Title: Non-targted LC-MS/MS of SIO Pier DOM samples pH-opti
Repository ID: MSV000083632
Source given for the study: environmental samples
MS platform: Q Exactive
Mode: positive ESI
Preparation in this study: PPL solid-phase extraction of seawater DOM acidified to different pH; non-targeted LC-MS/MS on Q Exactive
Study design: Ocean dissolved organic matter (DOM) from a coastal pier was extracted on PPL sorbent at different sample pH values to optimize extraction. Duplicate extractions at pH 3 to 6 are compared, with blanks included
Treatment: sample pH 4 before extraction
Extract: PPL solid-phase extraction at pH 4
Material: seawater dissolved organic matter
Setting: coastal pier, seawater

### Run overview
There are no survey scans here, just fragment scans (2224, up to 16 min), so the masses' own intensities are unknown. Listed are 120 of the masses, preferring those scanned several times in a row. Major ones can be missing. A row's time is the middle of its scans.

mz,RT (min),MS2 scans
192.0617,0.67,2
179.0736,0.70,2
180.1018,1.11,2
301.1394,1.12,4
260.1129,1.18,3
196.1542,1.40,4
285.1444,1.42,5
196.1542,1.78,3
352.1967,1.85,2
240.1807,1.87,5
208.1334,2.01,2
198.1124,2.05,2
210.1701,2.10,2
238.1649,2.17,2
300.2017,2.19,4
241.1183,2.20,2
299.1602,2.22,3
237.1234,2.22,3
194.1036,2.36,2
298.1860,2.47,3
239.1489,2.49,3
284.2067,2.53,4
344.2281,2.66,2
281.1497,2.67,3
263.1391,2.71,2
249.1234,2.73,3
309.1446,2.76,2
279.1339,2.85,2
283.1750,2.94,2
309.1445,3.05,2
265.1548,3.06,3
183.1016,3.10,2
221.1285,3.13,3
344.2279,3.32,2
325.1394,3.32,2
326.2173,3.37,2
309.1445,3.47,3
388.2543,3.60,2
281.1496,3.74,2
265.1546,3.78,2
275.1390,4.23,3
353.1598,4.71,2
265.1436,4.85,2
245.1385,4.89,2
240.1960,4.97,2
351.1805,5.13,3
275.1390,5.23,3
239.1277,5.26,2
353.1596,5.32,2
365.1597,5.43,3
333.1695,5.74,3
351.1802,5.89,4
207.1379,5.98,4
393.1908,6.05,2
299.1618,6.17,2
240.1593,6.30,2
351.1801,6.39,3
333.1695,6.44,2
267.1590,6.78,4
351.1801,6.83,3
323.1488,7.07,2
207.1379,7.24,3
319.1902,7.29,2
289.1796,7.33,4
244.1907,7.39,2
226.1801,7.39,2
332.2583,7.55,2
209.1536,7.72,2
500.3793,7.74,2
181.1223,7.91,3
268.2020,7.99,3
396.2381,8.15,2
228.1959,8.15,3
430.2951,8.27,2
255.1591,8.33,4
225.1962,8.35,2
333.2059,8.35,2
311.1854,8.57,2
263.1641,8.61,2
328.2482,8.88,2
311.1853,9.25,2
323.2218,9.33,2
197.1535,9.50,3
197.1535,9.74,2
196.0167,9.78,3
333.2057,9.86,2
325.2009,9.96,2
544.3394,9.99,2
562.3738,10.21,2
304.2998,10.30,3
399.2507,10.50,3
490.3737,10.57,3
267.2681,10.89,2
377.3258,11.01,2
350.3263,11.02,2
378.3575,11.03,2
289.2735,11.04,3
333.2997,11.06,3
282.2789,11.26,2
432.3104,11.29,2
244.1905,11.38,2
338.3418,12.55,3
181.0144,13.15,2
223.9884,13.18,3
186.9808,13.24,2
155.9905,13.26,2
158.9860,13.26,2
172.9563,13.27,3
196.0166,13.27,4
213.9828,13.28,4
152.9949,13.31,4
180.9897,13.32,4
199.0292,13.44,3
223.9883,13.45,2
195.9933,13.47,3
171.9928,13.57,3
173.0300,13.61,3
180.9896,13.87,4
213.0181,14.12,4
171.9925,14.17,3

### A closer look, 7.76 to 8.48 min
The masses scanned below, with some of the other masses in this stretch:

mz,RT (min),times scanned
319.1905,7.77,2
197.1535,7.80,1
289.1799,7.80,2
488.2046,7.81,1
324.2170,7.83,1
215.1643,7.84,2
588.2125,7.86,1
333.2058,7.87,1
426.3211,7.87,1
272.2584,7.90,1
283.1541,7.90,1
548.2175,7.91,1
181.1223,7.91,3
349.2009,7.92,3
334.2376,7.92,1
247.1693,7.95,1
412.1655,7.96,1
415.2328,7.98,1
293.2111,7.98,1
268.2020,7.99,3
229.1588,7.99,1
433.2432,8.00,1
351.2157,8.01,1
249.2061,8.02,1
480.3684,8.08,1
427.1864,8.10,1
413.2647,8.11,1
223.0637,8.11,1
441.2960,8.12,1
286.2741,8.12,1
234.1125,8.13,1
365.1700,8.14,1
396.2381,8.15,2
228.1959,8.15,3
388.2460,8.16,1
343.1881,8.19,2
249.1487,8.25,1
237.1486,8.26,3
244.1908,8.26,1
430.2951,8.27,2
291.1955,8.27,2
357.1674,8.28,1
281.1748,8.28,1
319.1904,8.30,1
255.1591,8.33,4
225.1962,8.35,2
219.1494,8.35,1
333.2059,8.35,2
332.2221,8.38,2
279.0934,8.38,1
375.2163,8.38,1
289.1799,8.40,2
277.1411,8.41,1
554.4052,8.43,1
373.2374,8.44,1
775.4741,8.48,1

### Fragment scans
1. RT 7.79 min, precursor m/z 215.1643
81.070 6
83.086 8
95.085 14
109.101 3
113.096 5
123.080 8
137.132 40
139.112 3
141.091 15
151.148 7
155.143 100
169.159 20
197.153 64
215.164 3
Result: Likely formula C12H22O3 ([M+H]+, ion C12H23O3+). Confidence 0.97.
Peak assignments: m/z 81.070 C6H9+ (C6H14O3 lost); m/z 83.086 C6H11+ (C6H12O3 lost); m/z 95.085 C7H11+ (C5H12O3 lost); m/z 113.096 C7H13O+ (C5H10O2 lost); m/z 137.132 C10H17+ (C2H6O3 lost); m/z 141.091 C8H13O2+ (C4H10O lost); m/z 151.148 C11H19+ (CH2O2 + H2O lost); m/z 155.143 C10H19O+ (C2H4O2 lost); m/z 169.159 C11H21O+ (CH2O2 lost); m/z 197.153 C12H21O2+ (H2O lost); m/z 215.164 precursor

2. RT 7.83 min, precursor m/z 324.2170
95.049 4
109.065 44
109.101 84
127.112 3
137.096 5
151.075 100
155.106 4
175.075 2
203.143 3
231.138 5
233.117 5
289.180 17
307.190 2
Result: Ion formula C18H30NO4+; adduct and structure open. Confidence 1.00.
Peak assignments: m/z 109.065 C7H9O+; m/z 109.101 C8H13+; m/z 137.096 C9H13O+ (C9H17NO3 lost); m/z 151.075 C9H11O2+ (C9H19NO2 lost); m/z 231.138 C15H19O2+; m/z 289.180 C18H25O3+ (H2O + NH3 lost)

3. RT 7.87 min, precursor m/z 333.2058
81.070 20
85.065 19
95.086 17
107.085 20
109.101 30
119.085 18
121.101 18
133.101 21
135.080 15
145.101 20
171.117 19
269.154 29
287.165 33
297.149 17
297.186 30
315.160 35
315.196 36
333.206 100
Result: Ion formula C20H29O4+; adduct and structure open. Confidence 1.00.
Peak assignments: m/z 81.070 C6H9+; m/z 85.065 C5H9O+; m/z 95.086 C7H11+; m/z 107.085 C8H11+; m/z 109.101 C8H13+; m/z 119.085 C9H11+; m/z 121.101 C9H13+; m/z 133.101 C10H13+; m/z 135.080 C9H11O+ (C11H18O3 lost); m/z 145.101 C11H13+ (C9H16O4 lost); m/z 171.117 C13H15+ (C7H14O4 lost); m/z 269.154 C18H21O2+; m/z 333.206 precursor

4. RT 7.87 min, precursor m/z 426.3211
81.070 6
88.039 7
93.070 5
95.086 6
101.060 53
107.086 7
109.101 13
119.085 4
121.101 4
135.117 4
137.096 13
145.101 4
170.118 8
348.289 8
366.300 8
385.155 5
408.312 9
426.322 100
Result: Ion formula C24H44NO5+; adduct and structure open. Confidence 1.00.
Peak assignments: m/z 81.070 C6H9+; m/z 88.039 C3H6NO2+; m/z 93.070 C7H9+; m/z 95.086 C7H11+; m/z 101.060 C5H9O2+; m/z 107.086 C8H11+; m/z 109.101 C8H13+; m/z 119.085 C9H11+; m/z 121.101 C9H13+; m/z 135.117 C10H15+; m/z 137.096 C9H13O+; m/z 145.101 C11H13+; m/z 170.118 C9H16NO2+; m/z 348.289 C22H38NO2+ (C2H6O3 lost); m/z 366.300 C22H40NO3+ (C2H4O2 lost); m/z 408.312 C24H42NO4+ (H2O lost); m/z 426.322 precursor

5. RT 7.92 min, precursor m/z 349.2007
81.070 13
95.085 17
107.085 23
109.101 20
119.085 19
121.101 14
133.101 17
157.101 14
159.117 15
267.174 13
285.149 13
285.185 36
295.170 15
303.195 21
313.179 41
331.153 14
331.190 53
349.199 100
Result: Likely formula C20H28O5 ([M+H]+, ion C20H29O5+). Confidence 0.88.
Peak assignments: m/z 81.070 C6H9+; m/z 95.085 C7H11+; m/z 107.085 C8H11+; m/z 109.101 C8H13+; m/z 119.085 C9H11+; m/z 121.101 C9H13+; m/z 133.101 C10H13+; m/z 157.101 C12H13+ (C8H16O5 lost); m/z 159.117 C12H15+ (C8H14O5 lost); m/z 267.174 C19H23O+; m/z 285.149 C18H21O3+; m/z 285.185 C19H25O2+ (CH2O2 + H2O lost); m/z 295.170 C20H23O2+ (3 H2O lost); m/z 303.195 C19H27O3+ (CH2O2 lost); m/z 313.179 C20H25O3+ (2 H2O lost); m/z 331.190 C20H27O4+ (H2O lost); m/z 349.199 precursor

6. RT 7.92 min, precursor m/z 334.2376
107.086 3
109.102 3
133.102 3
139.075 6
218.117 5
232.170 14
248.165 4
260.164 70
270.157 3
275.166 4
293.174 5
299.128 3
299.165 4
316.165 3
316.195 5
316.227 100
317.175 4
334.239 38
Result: Ion formula C20H32NO3+; adduct and structure open. Confidence 1.00.
Peak assignments: m/z 139.075 C8H11O2+ (C12H21NO lost); m/z 218.117 C13H16NO2+ (C7H16O lost); m/z 232.170 C15H22NO+ (C5H10O2 lost); m/z 248.165 C15H22NO2+ (C5H10O lost); m/z 260.164 C16H22NO2+ (C4H10O lost); m/z 316.227 C20H30NO2+ (H2O lost); m/z 334.239 precursor

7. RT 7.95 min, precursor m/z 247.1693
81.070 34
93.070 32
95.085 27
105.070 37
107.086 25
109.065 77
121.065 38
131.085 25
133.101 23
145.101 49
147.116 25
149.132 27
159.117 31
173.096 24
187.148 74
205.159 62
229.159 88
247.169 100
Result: Ion formula C16H23O2+; adduct and structure open. Confidence 1.00.
Peak assignments: m/z 81.070 C6H9+ (C10H14O2 lost); m/z 93.070 C7H9+ (C9H14O2 lost); m/z 95.085 C7H11+ (C9H12O2 lost); m/z 105.070 C8H9+ (C8H14O2 lost); m/z 107.086 C8H11+ (C8H12O2 lost); m/z 109.065 C7H9O+ (C9H14O lost); m/z 121.065 C8H9O+ (C8H14O lost); m/z 131.085 C10H11+ (C6H12O2 lost); m/z 133.101 C10H13+ (C6H10O2 lost); m/z 145.101 C11H13+ (C5H10O2 lost); m/z 147.116 C11H15+ (C5H8O2 lost); m/z 149.132 C11H17+ (C5H6O2 lost); m/z 159.117 C12H15+ (C4H8O2 lost); m/z 173.096 C12H13O+ (C4H10O lost); m/z 187.148 C14H19+ (C2H4O2 lost); m/z 205.159 C14H21O+ (C2H2O lost); m/z 229.159 C16H21O+ (H2O lost); m/z 247.169 precursor

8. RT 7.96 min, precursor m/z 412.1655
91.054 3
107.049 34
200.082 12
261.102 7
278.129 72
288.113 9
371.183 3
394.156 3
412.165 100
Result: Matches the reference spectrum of Coelenteramide. Formula C25H21N3O3, ion [M+H]+, structure O=C(Cc1ccc(O)cc1)Nc1ncc(-c2ccc(O)cc2)nc1Cc1ccccc1.
Peak assignments: m/z 91.054 C7H7+ benzyl/tropylium; m/z 107.049 C7H7O+ hydroxybenzyl; m/z 200.082 C11H10N3O+; m/z 261.102 C17H13N2O+ (piece *c1ncc(-c2ccc(O)cc2)nc1Cc1ccccc1); m/z 278.129 C17H16N3O+ (piece *Nc1ncc(-c2ccc(O)cc2)nc1Cc1ccccc1); m/z 288.113 C18H14N3O+ (C7H8O2 lost); m/z 412.165 precursor

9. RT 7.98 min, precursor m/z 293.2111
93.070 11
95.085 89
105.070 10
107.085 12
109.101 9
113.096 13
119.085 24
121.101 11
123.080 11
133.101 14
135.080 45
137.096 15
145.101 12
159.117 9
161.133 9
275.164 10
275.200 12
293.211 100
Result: Ion formula C18H29O3+; adduct and structure open. Confidence 1.00.
Peak assignments: m/z 93.070 C7H9+; m/z 95.085 C7H11+ (C11H18O3 lost); m/z 105.070 C8H9+ (C10H20O3 lost); m/z 107.085 C8H11+ (C10H18O3 lost); m/z 109.101 C8H13+ (C10H16O3 lost); m/z 113.096 C7H13O+ (C11H16O2 lost); m/z 119.085 C9H11+ (C9H18O3 lost); m/z 121.101 C9H13+ (C9H16O3 lost); m/z 123.080 C8H11O+ (C10H18O2 lost); m/z 133.101 C10H13+ (C8H16O3 lost); m/z 135.080 C9H11O+ (C9H18O2 lost); m/z 137.096 C9H13O+ (C9H16O2 lost); m/z 145.101 C11H13+ (C7H16O3 lost); m/z 159.117 C12H15+ (C6H14O3 lost); m/z 161.133 C12H17+ (C6H12O3 lost); m/z 275.200 C18H27O2+ (H2O lost); m/z 293.211 precursor

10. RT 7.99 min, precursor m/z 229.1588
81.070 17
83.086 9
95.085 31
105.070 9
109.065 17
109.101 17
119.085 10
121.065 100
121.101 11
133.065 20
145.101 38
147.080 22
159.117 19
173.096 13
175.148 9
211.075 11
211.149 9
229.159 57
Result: Ion formula C16H21O+; adduct and structure open. Confidence 0.99.
Peak assignments: m/z 81.070 C6H9+ (C10H12O lost); m/z 83.086 C6H11+ (C10H10O lost); m/z 95.085 C7H11+ (C9H10O lost); m/z 105.070 C8H9+ (C8H12O lost); m/z 109.065 C7H9O+ (C9H12 lost); m/z 109.101 C8H13+ (C8H8O lost); m/z 119.085 C9H11+ (C7H10O lost); m/z 121.065 C8H9O+ (C8H12 lost); m/z 121.101 C9H13+ (C7H8O lost); m/z 133.065 C9H9O+ (C7H12 lost); m/z 145.101 C11H13+ (C5H8O lost); m/z 147.080 C10H11O+ (C6H10 lost); m/z 159.117 C12H15+ (C4H6O lost); m/z 173.096 C12H13O+ (C4H8 lost); m/z 175.148 C13H19+ (C3H2O lost); m/z 211.149 C16H19+ (H2O lost); m/z 229.159 precursor

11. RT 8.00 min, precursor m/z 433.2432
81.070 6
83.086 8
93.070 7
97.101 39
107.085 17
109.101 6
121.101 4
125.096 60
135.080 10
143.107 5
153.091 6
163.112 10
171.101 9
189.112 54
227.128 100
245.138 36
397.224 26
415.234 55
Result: Best ion formula, uncertain: C21H37O9+.
Peak assignments: m/z 81.070 C6H9+; m/z 83.086 C6H11+; m/z 93.070 C7H9+; m/z 97.101 C7H13+; m/z 107.085 C8H11+; m/z 109.101 C8H13+; m/z 121.101 C9H13+; m/z 125.096 C8H13O+; m/z 135.080 C9H11O+; m/z 143.107 C8H15O2+; m/z 153.091 C9H13O2+; m/z 163.112 C11H15O+; m/z 171.101 C9H15O3+; m/z 189.112 C9H17O4+; m/z 227.128 C12H19O4+; m/z 245.138 C12H21O5+ (C9H16O4 lost)

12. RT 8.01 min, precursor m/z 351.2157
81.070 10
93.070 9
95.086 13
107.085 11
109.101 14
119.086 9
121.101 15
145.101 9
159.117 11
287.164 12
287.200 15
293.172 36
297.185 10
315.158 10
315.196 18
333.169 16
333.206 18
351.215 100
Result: Likely formula C20H30O5 ([M+H]+, ion C20H31O5+). Confidence 0.77.
Peak assignments: m/z 81.070 C6H9+; m/z 93.070 C7H9+; m/z 95.086 C7H11+; m/z 107.085 C8H11+; m/z 109.101 C8H13+; m/z 119.086 C9H11+; m/z 121.101 C9H13+; m/z 145.101 C11H13+; m/z 159.117 C12H15+ (C8H16O5 lost); m/z 287.164 C18H23O3+; m/z 287.200 C19H27O2+ (CH2O2 + H2O lost); m/z 297.185 C20H25O2+ (3 H2O lost); m/z 315.196 C20H27O3+ (2 H2O lost); m/z 333.206 C20H29O4+ (H2O lost); m/z 351.215 precursor

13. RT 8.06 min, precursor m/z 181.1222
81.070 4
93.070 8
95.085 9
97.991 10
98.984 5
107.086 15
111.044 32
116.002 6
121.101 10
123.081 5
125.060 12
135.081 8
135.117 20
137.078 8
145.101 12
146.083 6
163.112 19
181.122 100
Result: Likely formula C11H16O2 ([M+H]+, ion C11H17O2+). Confidence 0.82.
Peak assignments: m/z 81.070 C6H9+ (C5H8O2 lost); m/z 93.070 C7H9+ (C4H8O2 lost); m/z 95.085 C7H11+ (C4H6O2 lost); m/z 107.086 C8H11+ (C3H6O2 lost); m/z 111.044 C6H7O2+ (C5H10 lost); m/z 121.101 C9H13+ (C2H4O2 lost); m/z 123.081 C8H11O+ (C3H6O lost); m/z 125.060 C7H9O2+ (C4H8 lost); m/z 135.081 C9H11O+ (C2H6O lost); m/z 135.117 C10H15+ (CH2O2 lost); m/z 145.101 C11H13+ (2 H2O lost); m/z 163.112 C11H15O+ (H2O lost); m/z 181.122 precursor

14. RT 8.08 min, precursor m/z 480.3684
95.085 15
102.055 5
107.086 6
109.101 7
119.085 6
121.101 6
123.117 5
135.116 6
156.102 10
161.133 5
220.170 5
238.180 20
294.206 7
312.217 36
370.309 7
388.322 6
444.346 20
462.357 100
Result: Ion formula C28H50NO5+; adduct and structure open. Confidence 1.00.
Peak assignments: m/z 95.085 C7H11+; m/z 102.055 C4H8NO2+; m/z 107.086 C8H11+; m/z 109.101 C8H13+; m/z 119.085 C9H11+; m/z 121.101 C9H13+; m/z 123.117 C9H15+; m/z 135.116 C10H15+; m/z 156.102 C8H14NO2+; m/z 161.133 C12H17+; m/z 220.170 C14H22NO+; m/z 238.180 C14H24NO2+; m/z 294.206 C17H28NO3+ (C11H22O2 lost); m/z 312.217 C17H30NO4+ (C11H20O lost); m/z 370.309 C25H40NO+; m/z 388.322 C25H42NO2+ (C3H8O3 lost); m/z 444.346 C28H46NO3+ (2 H2O lost); m/z 462.357 C28H48NO4+ (H2O lost)

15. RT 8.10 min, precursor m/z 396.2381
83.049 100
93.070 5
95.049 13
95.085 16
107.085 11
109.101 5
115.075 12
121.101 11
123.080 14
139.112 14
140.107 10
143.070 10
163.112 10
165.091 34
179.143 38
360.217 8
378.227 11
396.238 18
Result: Ion formula C21H34NO6+; adduct and structure open. Confidence 1.00.
Peak assignments: m/z 83.049 C5H7O+; m/z 93.070 C7H9+; m/z 95.049 C6H7O+; m/z 95.085 C7H11+; m/z 107.085 C8H11+; m/z 109.101 C8H13+; m/z 115.075 C6H11O2+; m/z 121.101 C9H13+; m/z 123.080 C8H11O+; m/z 139.112 C9H15O+; m/z 140.107 C8H14NO+; m/z 143.070 C7H11O3+; m/z 163.112 C11H15O+; m/z 165.091 C10H13O2+; m/z 179.143 C12H19O+; m/z 360.217 C21H30NO4+ (2 H2O lost); m/z 378.227 C21H32NO5+ (H2O lost); m/z 396.238 precursor

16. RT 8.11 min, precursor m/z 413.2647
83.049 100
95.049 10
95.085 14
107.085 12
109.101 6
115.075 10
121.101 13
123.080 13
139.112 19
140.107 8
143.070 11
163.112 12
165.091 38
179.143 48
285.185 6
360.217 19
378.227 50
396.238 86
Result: Ion formula C21H37N2O6+; adduct and structure open. Confidence 0.97.
Peak assignments: m/z 83.049 C5H7O+; m/z 95.049 C6H7O+; m/z 95.085 C7H11+; m/z 107.085 C8H11+; m/z 109.101 C8H13+; m/z 115.075 C6H11O2+; m/z 121.101 C9H13+; m/z 123.080 C8H11O+; m/z 139.112 C9H15O+; m/z 140.107 C8H14NO+; m/z 143.070 C7H11O3+; m/z 163.112 C11H15O+; m/z 165.091 C10H13O2+; m/z 179.143 C12H19O+; m/z 285.185 C19H25O2+; m/z 360.217 C21H30NO4+ (2 H2O + NH3 lost); m/z 378.227 C21H32NO5+ (H2O + NH3 lost); m/z 396.238 C21H34NO6+ (NH3 lost)

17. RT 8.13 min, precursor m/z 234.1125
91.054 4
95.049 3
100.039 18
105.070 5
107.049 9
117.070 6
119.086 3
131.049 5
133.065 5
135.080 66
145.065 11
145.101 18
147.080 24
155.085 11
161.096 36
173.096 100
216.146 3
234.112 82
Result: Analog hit: Metaxalone | Cc1cc(C)cc(OCC2CNC(=O)O2)c1 | [M+H]+ | delta +12.0000 | +C. (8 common, 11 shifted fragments) So [M+H]+ of C13H15NO3. Treat the relationship as a lead only.
Peak assignments: m/z 91.054 C7H7+ (C6H9NO3 lost); m/z 95.049 C6H7O+ (C7H9NO2 lost); m/z 100.039 C4H6NO2+ (C9H10O lost); m/z 105.070 C8H9+ (C5H7NO3 lost); m/z 107.049 C7H7O+ (C6H9NO2 lost); m/z 117.070 C9H9+ (C4H7NO3 lost); m/z 119.086 C9H11+ (C4H5NO3 lost); m/z 131.049 C9H7O+ (C4H9NO2 lost); m/z 135.080 C9H11O+ (C4H5NO2 lost); m/z 145.065 C10H9O+ (C3H7NO2 lost); m/z 145.101 C11H13+ (C2H3NO3 lost); m/z 147.080 C10H11O+ (C3H5NO2 lost); m/z 155.085 C12H11+ (CH5NO3 lost); m/z 161.096 C11H13O+ (C2H3NO2 lost); m/z 173.096 C12H13O+ (CH3NO2 lost); m/z 234.112 precursor

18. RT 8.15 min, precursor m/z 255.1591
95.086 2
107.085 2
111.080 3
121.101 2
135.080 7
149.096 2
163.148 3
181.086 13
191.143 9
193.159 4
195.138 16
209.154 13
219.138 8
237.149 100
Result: Level 3: related to the [M+H]+ ion of Loliolide, CC1(C)CC(O)CC2(C)OC(=O)C=C12, with +C3H6O (+58.0419 Da). (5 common, 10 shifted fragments) So [M+H]+ of C14H22O4. Treat the relationship as a lead only.
Peak assignments: m/z 95.086 C7H11+ (C7H12O4 lost); m/z 107.085 C8H11+ (C6H12O4 lost); m/z 135.080 C9H11O+ (C5H12O3 lost); m/z 149.096 C10H13O+ (C4H10O3 lost); m/z 181.086 C10H13O3+ (C4H10O lost); m/z 191.143 C13H19O+ (CH2O2 + H2O lost); m/z 193.159 C13H21O+ (CH2O3 lost); m/z 195.138 C12H19O2+ (C2H4O2 lost); m/z 209.154 C13H21O2+ (CH2O2 lost); m/z 219.138 C14H19O2+ (2 H2O lost); m/z 237.149 C14H21O3+ (H2O lost)

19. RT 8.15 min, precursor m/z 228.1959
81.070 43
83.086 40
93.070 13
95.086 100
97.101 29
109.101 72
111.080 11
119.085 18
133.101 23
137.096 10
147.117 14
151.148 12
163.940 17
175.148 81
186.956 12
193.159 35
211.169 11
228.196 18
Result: Ion formula C13H26NO2+; adduct and structure open. Confidence 1.00. Likely class: Fatty Acyls.
Peak assignments: m/z 81.070 C6H9+ (C7H17NO2 lost); m/z 83.086 C6H11+ (C7H15NO2 lost); m/z 93.070 C7H9+; m/z 95.086 C7H11+ (C6H15NO2 lost); m/z 97.101 C7H13+ (C6H13NO2 lost); m/z 109.101 C8H13+ (C5H13NO2 lost); m/z 111.080 C7H11O+ (C6H15NO lost); m/z 119.085 C9H11+; m/z 133.101 C10H13+; m/z 147.117 C11H15+; m/z 151.148 C11H19+ (C2H7NO2 lost); m/z 175.148 C13H19+ (2 H2O + NH3 lost); m/z 193.159 C13H21O+ (H2O + NH3 lost); m/z 211.169 C13H23O2+ (NH3 lost); m/z 228.196 precursor

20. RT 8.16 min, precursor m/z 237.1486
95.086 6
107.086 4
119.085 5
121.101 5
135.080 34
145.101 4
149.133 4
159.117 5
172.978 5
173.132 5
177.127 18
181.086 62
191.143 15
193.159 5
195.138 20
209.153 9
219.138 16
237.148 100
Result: Level 3: related to the [M+H]+ ion of Terrecyclic Acid, C=C1C(=O)CC2C3CCC(C(=O)O)C12CC3(C)C, with -C (-12.0000 Da). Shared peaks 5, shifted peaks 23. Likely C14H20O3, observed as [M+H]+. The scaffold is a hypothesis.
Peak assignments: m/z 95.086 C7H11+ (C7H10O3 lost); m/z 107.086 C8H11+ (C6H10O3 lost); m/z 119.085 C9H11+ (C5H10O3 lost); m/z 121.101 C9H13+ (C5H8O3 lost); m/z 135.080 C9H11O+ (C5H10O2 lost); m/z 145.101 C11H13+ (C3H8O3 lost); m/z 149.133 C11H17+ (C3H4O3 lost); m/z 159.117 C12H15+ (C2H6O3 lost); m/z 173.132 C13H17+ (CH2O2 + H2O lost); m/z 177.127 C12H17O+ (C2H4O2 lost); m/z 181.086 C10H13O3+ (C4H8 lost); m/z 191.143 C13H19O+ (CH2O2 lost); m/z 195.138 C12H19O2+ (C2H2O lost); m/z 209.153 C13H21O2+ (CO lost); m/z 219.138 C14H19O2+ (H2O lost); m/z 237.148 precursor

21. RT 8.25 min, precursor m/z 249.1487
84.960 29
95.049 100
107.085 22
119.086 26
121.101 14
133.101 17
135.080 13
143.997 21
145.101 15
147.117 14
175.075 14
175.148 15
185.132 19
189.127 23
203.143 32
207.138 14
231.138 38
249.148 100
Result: Likely formula C15H20O3 ([M+H]+, ion C15H21O3+). Confidence 0.77.
Peak assignments: m/z 95.049 C6H7O+ (C9H14O2 lost); m/z 107.085 C8H11+ (C7H10O3 lost); m/z 119.086 C9H11+ (C6H10O3 lost); m/z 121.101 C9H13+ (C6H8O3 lost); m/z 133.101 C10H13+ (C5H8O3 lost); m/z 135.080 C9H11O+ (C6H10O2 lost); m/z 145.101 C11H13+ (C4H8O3 lost); m/z 147.117 C11H15+ (C4H6O3 lost); m/z 175.075 C11H11O2+ (C4H10O lost); m/z 175.148 C13H19+ (C2H2O3 lost); m/z 185.132 C14H17+ (CH2O2 + H2O lost); m/z 189.127 C13H17O+ (C2H4O2 lost); m/z 203.143 C14H19O+ (CH2O2 lost); m/z 207.138 C13H19O2+ (C2H2O lost); m/z 231.138 C15H19O2+ (H2O lost); m/z 249.148 precursor

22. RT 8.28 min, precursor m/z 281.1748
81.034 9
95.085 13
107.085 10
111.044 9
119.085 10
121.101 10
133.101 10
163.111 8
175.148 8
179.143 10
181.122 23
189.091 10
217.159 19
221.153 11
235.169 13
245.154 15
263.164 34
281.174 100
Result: Ion formula C16H25O4+; adduct and structure open. Confidence 1.00.
Peak assignments: m/z 81.034 C5H5O+; m/z 95.085 C7H11+ (C9H14O4 lost); m/z 107.085 C8H11+ (C8H14O4 lost); m/z 111.044 C6H7O2+ (C10H18O2 lost); m/z 119.085 C9H11+ (C7H14O4 lost); m/z 121.101 C9H13+ (C7H12O4 lost); m/z 133.101 C10H13+ (C6H12O4 lost); m/z 163.111 C11H15O+ (C5H10O3 lost); m/z 175.148 C13H19+ (C3H6O4 lost); m/z 179.143 C12H19O+ (C4H6O3 lost); m/z 181.122 C11H17O2+ (C5H8O2 lost); m/z 217.159 C15H21O+ (CH2O2 + H2O lost); m/z 221.153 C14H21O2+ (C2H4O2 lost); m/z 235.169 C15H23O2+ (CH2O2 lost); m/z 245.154 C16H21O2+ (2 H2O lost); m/z 263.164 C16H23O3+ (H2O lost); m/z 281.174 precursor

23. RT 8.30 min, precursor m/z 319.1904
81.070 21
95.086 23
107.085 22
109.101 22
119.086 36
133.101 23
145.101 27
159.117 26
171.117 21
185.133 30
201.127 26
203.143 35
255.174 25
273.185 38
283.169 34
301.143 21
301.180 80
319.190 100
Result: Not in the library, but it fragments like parthenolide (C=C1C(=O)OC2C1CCC(C)=CCCC1(C)OC21) offset by +70.0419 = +C4H6O. (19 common, 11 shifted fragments) Ion C19H27O4+, neutral C19H26O4. The formula is firmer than the structure.
Peak assignments: m/z 81.070 C6H9+; m/z 95.086 C7H11+; m/z 107.085 C8H11+; m/z 109.101 C8H13+; m/z 119.086 C9H11+; m/z 133.101 C10H13+ (C9H14O4 lost); m/z 145.101 C11H13+ (C8H14O4 lost); m/z 159.117 C12H15+ (C7H12O4 lost); m/z 171.117 C13H15+ (C6H12O4 lost); m/z 185.133 C14H17+ (C5H10O4 lost); m/z 201.127 C14H17O+ (C5H10O3 lost); m/z 203.143 C14H19O+ (C5H8O3 lost); m/z 255.174 C18H23O+ (CH2O2 + H2O lost); m/z 273.185 C18H25O2+ (CH2O2 lost); m/z 283.169 C19H23O2+ (2 H2O lost); m/z 301.180 C19H25O3+ (H2O lost); m/z 319.190 precursor

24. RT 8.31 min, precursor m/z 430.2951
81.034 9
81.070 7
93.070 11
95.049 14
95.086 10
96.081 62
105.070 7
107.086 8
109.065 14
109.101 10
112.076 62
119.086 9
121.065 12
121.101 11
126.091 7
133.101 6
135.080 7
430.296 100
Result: Ion formula C26H40NO4+; adduct and structure open. Confidence 1.00.
Peak assignments: m/z 81.034 C5H5O+; m/z 81.070 C6H9+; m/z 93.070 C7H9+; m/z 95.049 C6H7O+; m/z 95.086 C7H11+; m/z 96.081 C6H10N+; m/z 105.070 C8H9+; m/z 107.086 C8H11+; m/z 109.065 C7H9O+; m/z 109.101 C8H13+; m/z 112.076 C6H10NO+; m/z 119.086 C9H11+; m/z 121.065 C8H9O+; m/z 121.101 C9H13+; m/z 126.091 C7H12NO+; m/z 133.101 C10H13+; m/z 135.080 C9H11O+; m/z 430.296 precursor

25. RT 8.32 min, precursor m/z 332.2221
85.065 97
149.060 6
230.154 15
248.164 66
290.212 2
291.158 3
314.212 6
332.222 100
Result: Ion formula C20H30NO3+; adduct and structure open. Confidence 1.00.
Peak assignments: m/z 85.065 C5H9O+; m/z 149.060 C9H9O2+ (C11H21NO lost); m/z 230.154 C15H20NO+ (C5H10O2 lost); m/z 248.164 C15H22NO2+ (C5H8O lost); m/z 314.212 C20H28NO2+ (H2O lost); m/z 332.222 precursor

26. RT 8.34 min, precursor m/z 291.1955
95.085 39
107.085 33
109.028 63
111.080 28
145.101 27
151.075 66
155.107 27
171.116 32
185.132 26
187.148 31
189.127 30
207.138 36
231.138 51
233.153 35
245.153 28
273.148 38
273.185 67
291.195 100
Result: Ion formula C18H27O3+; adduct and structure open. Confidence 0.99.
Peak assignments: m/z 95.085 C7H11+ (C11H16O3 lost); m/z 107.085 C8H11+ (C10H16O3 lost); m/z 109.028 C6H5O2+ (C12H22O lost); m/z 111.080 C7H11O+ (C11H16O2 lost); m/z 145.101 C11H13+ (C7H14O3 lost); m/z 151.075 C9H11O2+ (C9H16O lost); m/z 155.107 C9H15O2+ (C9H12O lost); m/z 171.116 C13H15+ (C5H12O3 lost); m/z 185.132 C14H17+ (C4H10O3 lost); m/z 187.148 C14H19+ (C4H8O3 lost); m/z 189.127 C13H17O+ (C5H10O2 lost); m/z 207.138 C13H19O2+ (C5H8O lost); m/z 231.138 C15H19O2+ (C3H8O lost); m/z 233.153 C15H21O2+ (C3H6O lost); m/z 245.153 C16H21O2+ (C2H6O lost); m/z 273.185 C18H25O2+ (H2O lost); m/z 291.195 precursor

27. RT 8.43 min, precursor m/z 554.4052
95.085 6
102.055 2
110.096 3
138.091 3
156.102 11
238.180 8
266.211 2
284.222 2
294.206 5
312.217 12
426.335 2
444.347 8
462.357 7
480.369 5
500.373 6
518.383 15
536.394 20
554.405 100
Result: Ion formula C31H56NO7+; adduct and structure open. Confidence 0.91.
Peak assignments: m/z 95.085 C7H11+; m/z 102.055 C4H8NO2+; m/z 110.096 C7H12N+; m/z 138.091 C8H12NO+; m/z 156.102 C8H14NO2+; m/z 238.180 C14H24NO2+; m/z 266.211 C16H28NO2+; m/z 284.222 C16H30NO3+; m/z 294.206 C17H28NO3+; m/z 312.217 C17H30NO4+; m/z 426.335 C28H44NO2+; m/z 444.347 C28H46NO3+; m/z 462.357 C28H48NO4+ (C3H8O3 lost); m/z 480.369 C28H50NO5+ (C3H6O2 lost); m/z 500.373 C31H50NO4+ (3 H2O lost); m/z 518.383 C31H52NO5+ (2 H2O lost); m/z 536.394 C31H54NO6+ (H2O lost); m/z 554.405 precursor

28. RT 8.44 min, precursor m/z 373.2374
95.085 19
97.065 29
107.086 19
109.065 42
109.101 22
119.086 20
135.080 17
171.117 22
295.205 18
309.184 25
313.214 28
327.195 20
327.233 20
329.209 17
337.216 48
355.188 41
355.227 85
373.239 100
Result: Ion formula C23H33O4+; adduct and structure open. Confidence 1.00.
Peak assignments: m/z 95.085 C7H11+; m/z 97.065 C6H9O+; m/z 107.086 C8H11+; m/z 109.065 C7H9O+; m/z 109.101 C8H13+; m/z 119.086 C9H11+; m/z 135.080 C9H11O+; m/z 171.117 C13H15+; m/z 295.205 C21H27O+ (C2H6O3 lost); m/z 309.184 C21H25O2+; m/z 327.195 C21H27O3+ (C2H6O lost); m/z 337.216 C23H29O2+ (2 H2O lost); m/z 355.227 C23H31O3+ (H2O lost); m/z 373.239 precursor

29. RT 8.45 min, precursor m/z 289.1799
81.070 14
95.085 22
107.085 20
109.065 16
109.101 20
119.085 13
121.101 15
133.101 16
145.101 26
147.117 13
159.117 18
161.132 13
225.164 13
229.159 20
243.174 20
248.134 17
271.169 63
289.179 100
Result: Ion formula C18H25O3+; adduct and structure open. Confidence 0.99.
Peak assignments: m/z 81.070 C6H9+; m/z 95.085 C7H11+ (C11H14O3 lost); m/z 107.085 C8H11+ (C10H14O3 lost); m/z 109.065 C7H9O+ (C11H16O2 lost); m/z 109.101 C8H13+ (C10H12O3 lost); m/z 119.085 C9H11+ (C9H14O3 lost); m/z 121.101 C9H13+ (C9H12O3 lost); m/z 133.101 C10H13+ (C8H12O3 lost); m/z 145.101 C11H13+ (C7H12O3 lost); m/z 147.117 C11H15+ (C7H10O3 lost); m/z 159.117 C12H15+ (C6H10O3 lost); m/z 161.132 C12H17+ (C6H8O3 lost); m/z 225.164 C17H21+ (CH2O2 + H2O lost); m/z 229.159 C16H21O+ (C2H4O2 lost); m/z 243.174 C17H23O+ (CH2O2 lost); m/z 271.169 C18H23O2+ (H2O lost); m/z 289.179 precursor

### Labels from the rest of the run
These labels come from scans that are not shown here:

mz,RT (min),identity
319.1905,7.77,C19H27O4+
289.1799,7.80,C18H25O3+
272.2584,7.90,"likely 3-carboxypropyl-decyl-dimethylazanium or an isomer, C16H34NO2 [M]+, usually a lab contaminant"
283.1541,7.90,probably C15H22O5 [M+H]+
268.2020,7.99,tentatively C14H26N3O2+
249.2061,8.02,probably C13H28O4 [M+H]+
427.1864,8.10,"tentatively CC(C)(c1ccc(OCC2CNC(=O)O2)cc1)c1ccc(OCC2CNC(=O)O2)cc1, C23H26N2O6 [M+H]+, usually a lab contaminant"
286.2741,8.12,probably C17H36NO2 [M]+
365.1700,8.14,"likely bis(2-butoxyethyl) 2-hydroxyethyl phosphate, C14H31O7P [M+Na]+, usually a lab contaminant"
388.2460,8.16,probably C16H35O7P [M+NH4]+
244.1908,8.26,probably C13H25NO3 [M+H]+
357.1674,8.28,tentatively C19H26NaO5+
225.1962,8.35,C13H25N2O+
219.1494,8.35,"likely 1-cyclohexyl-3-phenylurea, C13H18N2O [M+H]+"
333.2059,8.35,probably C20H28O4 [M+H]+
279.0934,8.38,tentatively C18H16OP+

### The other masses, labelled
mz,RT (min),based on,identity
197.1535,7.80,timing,probably [M+H-H2O]+ of the molecule that gives 215.1643 (C12H22O3)
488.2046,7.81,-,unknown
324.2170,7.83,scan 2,C18H30NO4+
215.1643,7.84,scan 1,probably C12H22O3 [M+H]+
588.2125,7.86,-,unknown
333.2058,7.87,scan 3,C20H29O4+
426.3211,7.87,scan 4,C24H44NO5+
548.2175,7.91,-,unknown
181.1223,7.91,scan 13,probably C11H16O2 [M+H]+
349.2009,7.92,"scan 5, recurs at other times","probably C20H28O5 [M+H]+ (perhaps background, or a peak's tail)"
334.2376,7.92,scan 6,C20H32NO3+
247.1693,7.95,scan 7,C16H23O2+
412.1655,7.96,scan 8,"putatively Coelenteramide, C25H21N3O3 [M+H]+"
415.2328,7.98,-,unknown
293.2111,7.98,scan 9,C18H29O3+
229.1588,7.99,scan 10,C16H21O+
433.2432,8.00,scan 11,tentatively C21H37O9+
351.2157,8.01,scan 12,probably C20H30O5 [M+H]+
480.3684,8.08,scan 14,C28H50NO5+
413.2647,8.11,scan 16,C21H37N2O6+
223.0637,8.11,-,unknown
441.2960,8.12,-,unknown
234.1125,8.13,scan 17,probably C13H15NO3 [M+H]+
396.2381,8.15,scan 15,C21H34NO6+
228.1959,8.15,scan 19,C13H26NO2+
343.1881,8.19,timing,"probably [M+H]+ of the molecule that gives 365.1700 (likely bis(2-butoxyethyl) 2-hydroxyethyl phosphate), usually a lab contaminant"
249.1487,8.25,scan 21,probably C15H20O3 [M+H]+
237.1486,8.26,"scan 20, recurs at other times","probably C14H20O3 [M+H]+ (perhaps background, or a peak's tail)"
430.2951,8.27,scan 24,C26H40NO4+
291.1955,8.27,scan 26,C18H27O3+
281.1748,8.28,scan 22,C16H25O4+
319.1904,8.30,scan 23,C19H27O4+
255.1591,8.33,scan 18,probably C14H22O4 [M+H]+
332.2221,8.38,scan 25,C20H30NO3+
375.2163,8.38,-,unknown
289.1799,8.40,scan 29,C18H25O3+
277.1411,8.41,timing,probably [M+Na]+ of the molecule that gives 255.1591 (C14H22O4)
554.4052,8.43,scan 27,C31H56NO7+
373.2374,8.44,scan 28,C23H33O4+
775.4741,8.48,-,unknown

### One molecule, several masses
- At 7.84 min, 2 masses probably come from one molecule, C12H22O3: 215.1643 [M+H]+ and 197.1535 [M+H-H2O]+.
- At 8.14 min, 2 masses probably come from one molecule, likely bis(2-butoxyethyl) 2-hydroxyethyl phosphate (C14H31O7P), usually a lab contaminant: 365.1700 [M+Na]+ and 343.1881 [M+H]+.
- At 8.33 min, 2 masses probably come from one molecule, C14H22O4: 255.1591 [M+H]+ and 277.1411 [M+Na]+.